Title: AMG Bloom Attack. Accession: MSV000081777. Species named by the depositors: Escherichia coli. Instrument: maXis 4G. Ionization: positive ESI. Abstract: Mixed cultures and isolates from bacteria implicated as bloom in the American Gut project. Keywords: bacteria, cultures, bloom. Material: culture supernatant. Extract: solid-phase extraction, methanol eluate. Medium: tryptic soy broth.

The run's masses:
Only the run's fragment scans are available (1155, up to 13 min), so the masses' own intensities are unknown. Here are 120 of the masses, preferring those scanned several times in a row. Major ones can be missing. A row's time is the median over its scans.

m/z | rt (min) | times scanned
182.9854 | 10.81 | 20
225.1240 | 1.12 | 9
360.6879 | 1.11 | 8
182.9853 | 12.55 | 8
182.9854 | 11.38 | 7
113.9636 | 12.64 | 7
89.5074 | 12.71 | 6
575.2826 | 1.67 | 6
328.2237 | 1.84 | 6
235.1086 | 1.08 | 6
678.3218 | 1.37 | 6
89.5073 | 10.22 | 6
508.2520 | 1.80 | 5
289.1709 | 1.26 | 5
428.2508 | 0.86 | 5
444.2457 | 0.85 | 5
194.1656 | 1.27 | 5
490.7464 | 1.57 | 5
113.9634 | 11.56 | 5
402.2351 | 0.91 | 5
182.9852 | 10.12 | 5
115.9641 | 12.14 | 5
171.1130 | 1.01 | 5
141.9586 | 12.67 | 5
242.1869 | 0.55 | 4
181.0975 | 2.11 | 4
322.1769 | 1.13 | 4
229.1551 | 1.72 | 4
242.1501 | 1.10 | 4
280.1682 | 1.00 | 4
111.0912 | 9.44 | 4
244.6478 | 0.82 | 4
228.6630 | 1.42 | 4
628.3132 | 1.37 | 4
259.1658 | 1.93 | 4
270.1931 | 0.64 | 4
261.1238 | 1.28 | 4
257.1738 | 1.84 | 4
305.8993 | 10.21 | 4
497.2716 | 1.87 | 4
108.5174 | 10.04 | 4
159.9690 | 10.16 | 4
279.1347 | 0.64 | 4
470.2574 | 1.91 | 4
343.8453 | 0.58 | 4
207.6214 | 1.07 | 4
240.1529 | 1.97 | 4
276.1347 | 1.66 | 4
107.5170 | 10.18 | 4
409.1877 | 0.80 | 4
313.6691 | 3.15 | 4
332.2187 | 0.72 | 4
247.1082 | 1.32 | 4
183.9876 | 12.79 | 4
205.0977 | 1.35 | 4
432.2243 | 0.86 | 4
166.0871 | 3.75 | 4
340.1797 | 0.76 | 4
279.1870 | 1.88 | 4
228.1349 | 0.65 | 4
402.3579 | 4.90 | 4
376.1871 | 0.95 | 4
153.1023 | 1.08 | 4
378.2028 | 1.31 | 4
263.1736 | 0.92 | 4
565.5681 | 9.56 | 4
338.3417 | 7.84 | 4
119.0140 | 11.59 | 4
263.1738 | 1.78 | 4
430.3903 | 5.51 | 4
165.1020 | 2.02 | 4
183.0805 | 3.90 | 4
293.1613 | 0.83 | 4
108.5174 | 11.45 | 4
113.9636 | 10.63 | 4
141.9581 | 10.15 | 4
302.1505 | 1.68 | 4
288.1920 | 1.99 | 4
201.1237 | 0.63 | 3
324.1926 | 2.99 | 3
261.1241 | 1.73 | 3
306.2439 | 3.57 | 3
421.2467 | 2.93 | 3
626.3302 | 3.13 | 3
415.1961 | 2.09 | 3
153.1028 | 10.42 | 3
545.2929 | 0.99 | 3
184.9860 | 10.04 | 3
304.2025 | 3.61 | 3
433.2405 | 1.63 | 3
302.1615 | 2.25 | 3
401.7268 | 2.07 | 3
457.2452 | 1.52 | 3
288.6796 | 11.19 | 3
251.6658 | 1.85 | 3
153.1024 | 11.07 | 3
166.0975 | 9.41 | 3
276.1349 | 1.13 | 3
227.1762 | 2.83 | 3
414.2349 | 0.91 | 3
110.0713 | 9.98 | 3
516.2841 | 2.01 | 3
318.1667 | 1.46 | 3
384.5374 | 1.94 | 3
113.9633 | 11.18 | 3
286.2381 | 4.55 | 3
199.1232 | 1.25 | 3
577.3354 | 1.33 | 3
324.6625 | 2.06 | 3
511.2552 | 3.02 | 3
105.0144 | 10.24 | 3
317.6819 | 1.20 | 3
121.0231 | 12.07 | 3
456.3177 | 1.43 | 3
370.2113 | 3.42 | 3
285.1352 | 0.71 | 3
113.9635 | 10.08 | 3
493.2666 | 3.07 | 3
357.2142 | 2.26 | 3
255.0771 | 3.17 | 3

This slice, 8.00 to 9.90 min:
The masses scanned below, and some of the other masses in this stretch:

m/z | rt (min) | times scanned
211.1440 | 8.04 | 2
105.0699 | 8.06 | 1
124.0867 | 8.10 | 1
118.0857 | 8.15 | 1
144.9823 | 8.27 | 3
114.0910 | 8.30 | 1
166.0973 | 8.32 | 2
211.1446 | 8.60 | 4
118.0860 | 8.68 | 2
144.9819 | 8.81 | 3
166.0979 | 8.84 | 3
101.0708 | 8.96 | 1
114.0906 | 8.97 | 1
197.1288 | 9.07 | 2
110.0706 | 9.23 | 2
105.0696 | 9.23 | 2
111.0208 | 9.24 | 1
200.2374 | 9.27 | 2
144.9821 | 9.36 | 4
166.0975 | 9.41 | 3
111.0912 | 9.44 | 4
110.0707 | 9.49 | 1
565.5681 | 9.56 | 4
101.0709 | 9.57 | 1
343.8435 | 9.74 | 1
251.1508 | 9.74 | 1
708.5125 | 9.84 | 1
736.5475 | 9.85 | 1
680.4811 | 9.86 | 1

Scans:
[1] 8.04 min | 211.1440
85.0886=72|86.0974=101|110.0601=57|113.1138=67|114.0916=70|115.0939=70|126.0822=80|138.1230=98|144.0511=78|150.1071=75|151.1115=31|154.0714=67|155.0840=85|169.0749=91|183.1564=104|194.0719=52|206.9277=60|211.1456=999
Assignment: Tentative composition C11H19N2O2+.

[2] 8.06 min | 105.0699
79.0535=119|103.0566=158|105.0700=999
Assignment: The ion is C8H9+. This scan alone may not settle the call.

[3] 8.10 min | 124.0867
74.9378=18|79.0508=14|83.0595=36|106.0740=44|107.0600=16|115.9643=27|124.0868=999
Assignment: Tentative composition C6H10N3+.

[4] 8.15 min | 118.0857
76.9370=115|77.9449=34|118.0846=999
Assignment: The ion is C5H12NO2+. This scan alone may not settle the call.

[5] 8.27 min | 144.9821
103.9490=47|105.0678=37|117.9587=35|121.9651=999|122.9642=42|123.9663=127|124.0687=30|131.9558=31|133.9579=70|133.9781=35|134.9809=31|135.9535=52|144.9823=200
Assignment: Reads as inorganic or metal-containing ion.

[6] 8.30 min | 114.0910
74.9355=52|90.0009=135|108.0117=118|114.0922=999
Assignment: Tentative composition C6H12NO+.

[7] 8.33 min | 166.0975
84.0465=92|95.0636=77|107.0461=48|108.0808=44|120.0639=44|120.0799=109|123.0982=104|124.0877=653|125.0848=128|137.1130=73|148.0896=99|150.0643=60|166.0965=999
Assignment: Likely formula C8H11N3O ([M+H]+, ion C8H12N3O+). This scan alone may not settle the call.
Chance of each structure for C8H11N3O [M+H]+:
- 8% N-(2,5-dimethylpyrimidin-4-yl)acetamide, CC(=O)Nc1nc(C)ncc1C (in silico)
- 4% CC(=O)Nc1cnc(C)nc1C (in silico)
- 3% CC(=O)Nc1nc(C)cnc1C (in silico)
- 85% other
Peak formulas, by exact mass:
- m/z 108.0808 C7H10N+ (CH2N2O lost)
- m/z 124.0877 C6H10N3+ (C2H2O lost)
- m/z 150.0643 C7H8N3O+ (CH4 lost)
- m/z 166.0965 C8H12N3O+ precursor

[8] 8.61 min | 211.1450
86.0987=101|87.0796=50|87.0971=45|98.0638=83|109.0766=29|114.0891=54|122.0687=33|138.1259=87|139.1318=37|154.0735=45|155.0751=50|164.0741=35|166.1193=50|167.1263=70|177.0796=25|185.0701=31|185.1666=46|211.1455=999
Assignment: The ion is C11H19N2O2+.

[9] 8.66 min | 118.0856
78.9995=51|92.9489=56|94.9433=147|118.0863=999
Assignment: Tentative composition C5H12NO2+.

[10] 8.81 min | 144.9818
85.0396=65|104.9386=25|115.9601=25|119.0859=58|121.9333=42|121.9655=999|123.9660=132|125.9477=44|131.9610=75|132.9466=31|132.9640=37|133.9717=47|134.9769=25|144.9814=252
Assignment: Reads as inorganic or metal-containing ion.

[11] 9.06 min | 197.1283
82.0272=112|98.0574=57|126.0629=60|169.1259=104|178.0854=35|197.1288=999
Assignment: Tentative composition C10H17N2O2+.

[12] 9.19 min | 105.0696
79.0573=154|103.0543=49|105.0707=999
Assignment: The ion is C8H9+. This scan alone may not settle the call.

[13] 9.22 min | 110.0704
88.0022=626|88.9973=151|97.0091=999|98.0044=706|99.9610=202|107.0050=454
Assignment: The ion is C5H8N3+. This scan alone may not settle the call. Some main peaks are unassigned, so the spectrum may be mixed.

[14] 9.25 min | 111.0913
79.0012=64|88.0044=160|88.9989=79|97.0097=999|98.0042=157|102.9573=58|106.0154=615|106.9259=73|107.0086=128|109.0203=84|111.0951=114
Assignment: Tentative composition C6H11N2+. This scan alone may not settle the call. Some main peaks are unassigned, so the spectrum may be mixed.

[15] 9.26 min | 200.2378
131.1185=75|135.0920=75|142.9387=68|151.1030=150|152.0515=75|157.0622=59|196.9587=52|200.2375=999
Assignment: Tentative composition C13H30N+.

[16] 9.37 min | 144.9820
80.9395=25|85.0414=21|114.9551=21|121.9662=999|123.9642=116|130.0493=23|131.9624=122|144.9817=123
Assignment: Reads as inorganic or metal-containing ion.

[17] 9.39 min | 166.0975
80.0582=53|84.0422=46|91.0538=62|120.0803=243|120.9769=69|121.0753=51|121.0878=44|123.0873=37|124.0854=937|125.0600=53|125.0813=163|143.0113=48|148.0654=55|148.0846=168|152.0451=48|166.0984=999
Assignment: Likely formula C8H11N3O ([M+H]+, ion C8H12N3O+). This scan alone may not settle the call.
Chance of each structure for C8H11N3O [M+H]+:
- 15% N-(4,6-dimethylpyrimidin-2-yl)acetamide, CC(=O)Nc1nc(C)cc(C)n1
- 85% other
Peak formulas, by exact mass:
- m/z 91.0538 C7H7+ (CH5N3O lost)
- m/z 121.0753 C7H9N2+ (CH3NO lost)
- m/z 124.0854 C6H10N3+ (C2H2O lost)
- m/z 166.0984 C8H12N3O+ precursor

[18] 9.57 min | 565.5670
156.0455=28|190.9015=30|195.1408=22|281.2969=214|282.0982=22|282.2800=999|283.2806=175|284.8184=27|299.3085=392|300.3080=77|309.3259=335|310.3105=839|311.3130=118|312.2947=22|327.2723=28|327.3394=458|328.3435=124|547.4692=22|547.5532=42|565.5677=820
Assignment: Likely N-[2-(hexadecanoylamino)ethyl]octadecanamide, CCCCCCCCCCCCCCCCCC(=O)NCCNC(=O)CCCCCCCCCCCCCCC or a close isomer (C36H72N2O2, [M+H]+).
Peak formulas, by exact mass:
- m/z 281.2969 C18H37N2+
- m/z 282.2800 C18H36NO+
- m/z 309.3259 C20H41N2+
- m/z 310.3105 C20H40NO+
- m/z 327.3394 C20H43N2O+
- m/z 547.5532 C36H71N2O+ (H2O lost)
- m/z 565.5677 C36H73N2O2+ precursor

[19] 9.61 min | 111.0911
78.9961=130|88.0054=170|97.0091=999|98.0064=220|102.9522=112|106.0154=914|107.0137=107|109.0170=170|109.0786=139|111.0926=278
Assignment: Tentative composition C6H11N2+. This scan alone may not settle the call. Some main peaks are unassigned, so the spectrum may be mixed.

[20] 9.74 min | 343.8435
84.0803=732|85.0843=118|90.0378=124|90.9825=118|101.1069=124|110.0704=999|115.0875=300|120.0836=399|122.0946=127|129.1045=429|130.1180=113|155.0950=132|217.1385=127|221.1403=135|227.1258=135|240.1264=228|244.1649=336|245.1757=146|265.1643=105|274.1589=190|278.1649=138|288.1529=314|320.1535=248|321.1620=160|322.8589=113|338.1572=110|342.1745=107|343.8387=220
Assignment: Small ions: 115.0875 C5H11N2O+, 101.1069 C5H13N2+, 84.0803 C5H10N+. Commonly read as 84.0803 (lysine or pipecolate immonium), though other structures fit. No confident formula. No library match.

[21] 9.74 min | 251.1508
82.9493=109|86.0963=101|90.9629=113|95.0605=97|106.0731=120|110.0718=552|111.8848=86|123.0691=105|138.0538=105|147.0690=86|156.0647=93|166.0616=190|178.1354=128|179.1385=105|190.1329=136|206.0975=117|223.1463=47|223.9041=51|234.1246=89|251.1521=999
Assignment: Neutral losses: NH3 to 234.1246. Tentative formulas, best first: C12H19N4O2+, score 0.72. If right, neutral C12H18N4O2, [M+H]+. If C12H19N4O2+: fragment formulas: 234.1246 C12H16N3O2+, 190.1329 C11H16N3+, 166.0616 C7H8N3O2+, 138.0538 C7H8NO2+, 110.0718 C5H8N3+, 95.0605 C5H7N2+, 86.0963 C5H12N+. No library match.

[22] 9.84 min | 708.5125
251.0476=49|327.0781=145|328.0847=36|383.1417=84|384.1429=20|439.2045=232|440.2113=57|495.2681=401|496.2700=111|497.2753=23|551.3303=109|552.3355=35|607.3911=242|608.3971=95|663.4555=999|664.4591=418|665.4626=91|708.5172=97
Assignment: Neutral losses: C2H7N to 663.4555. Tentative formulas, best first: C37H75NO9P+, score 0.10. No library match.

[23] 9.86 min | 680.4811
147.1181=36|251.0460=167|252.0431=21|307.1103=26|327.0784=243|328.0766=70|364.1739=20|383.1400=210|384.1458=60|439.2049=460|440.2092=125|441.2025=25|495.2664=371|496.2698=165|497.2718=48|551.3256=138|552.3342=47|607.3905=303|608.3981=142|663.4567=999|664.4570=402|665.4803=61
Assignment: [M+NH4]+ of C42H63O4P; best candidate, uncertain: Tris(2,4-di-tert-butylphenyl)phosphate, CC(C)(C)c1ccc(OP(=O)(Oc2ccc(C(C)(C)C)cc2C(C)(C)C)Oc2ccc(C(C)(C)C)cc2C(C)(C)C)c(C(C)(C)C)c1. Class: Organic phosphoric acids and derivatives.
Chance of each structure for C42H63O4P [M+NH4]+:
- 64% Tris(2,4-di-tert-butylphenyl)phosphate, CC(C)(C)c1ccc(OP(=O)(Oc2ccc(C(C)(C)C)cc2C(C)(C)C)Oc2ccc(C(C)(C)C)cc2C(C)(C)C)c(C(C)(C)C)c1
- 36% other
Peak formulas, by exact mass:
- m/z 383.1400 C22H24O4P+
- m/z 439.2049 C26H32O4P+
- m/z 495.2664 C30H40O4P+
- m/z 551.3256 C34H48O4P+
- m/z 607.3905 C38H56O4P+ (C4H11N lost)
- m/z 663.4567 C42H64O4P+ (NH3 lost)

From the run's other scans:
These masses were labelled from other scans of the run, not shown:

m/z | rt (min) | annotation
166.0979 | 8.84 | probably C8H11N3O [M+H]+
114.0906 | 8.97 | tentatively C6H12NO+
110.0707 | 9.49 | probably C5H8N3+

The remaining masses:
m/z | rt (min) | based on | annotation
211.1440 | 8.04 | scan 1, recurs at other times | tentatively C11H19N2O2+ (perhaps background, or a peak's tail)
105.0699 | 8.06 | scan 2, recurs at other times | probably C8H9+ (perhaps background, or a peak's tail)
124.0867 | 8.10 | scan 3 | tentatively C6H10N3+
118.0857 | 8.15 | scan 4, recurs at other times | probably C5H12NO2+ (perhaps background, or a peak's tail)
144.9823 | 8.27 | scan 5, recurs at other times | probably an inorganic or metal-containing ion (perhaps background, or a peak's tail)
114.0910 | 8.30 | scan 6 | tentatively C6H12NO+
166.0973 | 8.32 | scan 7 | probably C8H11N3O [M+H]+
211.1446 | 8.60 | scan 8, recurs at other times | probably C11H19N2O2+ (perhaps background, or a peak's tail)
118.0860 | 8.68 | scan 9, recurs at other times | tentatively C5H12NO2+ (perhaps background, or a peak's tail)
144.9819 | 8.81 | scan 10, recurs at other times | probably an inorganic or metal-containing ion (perhaps background, or a peak's tail)
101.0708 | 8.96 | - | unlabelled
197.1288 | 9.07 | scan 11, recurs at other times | tentatively C10H17N2O2+ (perhaps background, or a peak's tail)
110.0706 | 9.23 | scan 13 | probably C5H8N3+ (the spectrum may be mixed)
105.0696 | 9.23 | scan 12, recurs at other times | probably C8H9+ (perhaps background, or a peak's tail)
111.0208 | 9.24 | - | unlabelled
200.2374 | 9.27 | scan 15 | tentatively C13H30N+
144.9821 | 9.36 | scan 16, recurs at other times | probably an inorganic or metal-containing ion (perhaps background, or a peak's tail)
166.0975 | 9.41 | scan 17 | probably C8H11N3O [M+H]+
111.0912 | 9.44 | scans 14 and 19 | tentatively C6H11N2+ (the spectrum may be mixed)
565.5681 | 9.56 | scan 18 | likely N-[2-(hexadecanoylamino)ethyl]octadecanamide or an isomer, C36H72N2O2 [M+H]+, usually a lab contaminant
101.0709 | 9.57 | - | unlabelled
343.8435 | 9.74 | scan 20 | unlabelled
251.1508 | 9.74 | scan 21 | unlabelled
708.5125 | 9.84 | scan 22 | unlabelled
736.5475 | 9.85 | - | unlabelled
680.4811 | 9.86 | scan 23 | tentatively Tris(2,4-di-tert-butylphenyl)phosphate, C42H63O4P [M+NH4]+, usually a lab contaminant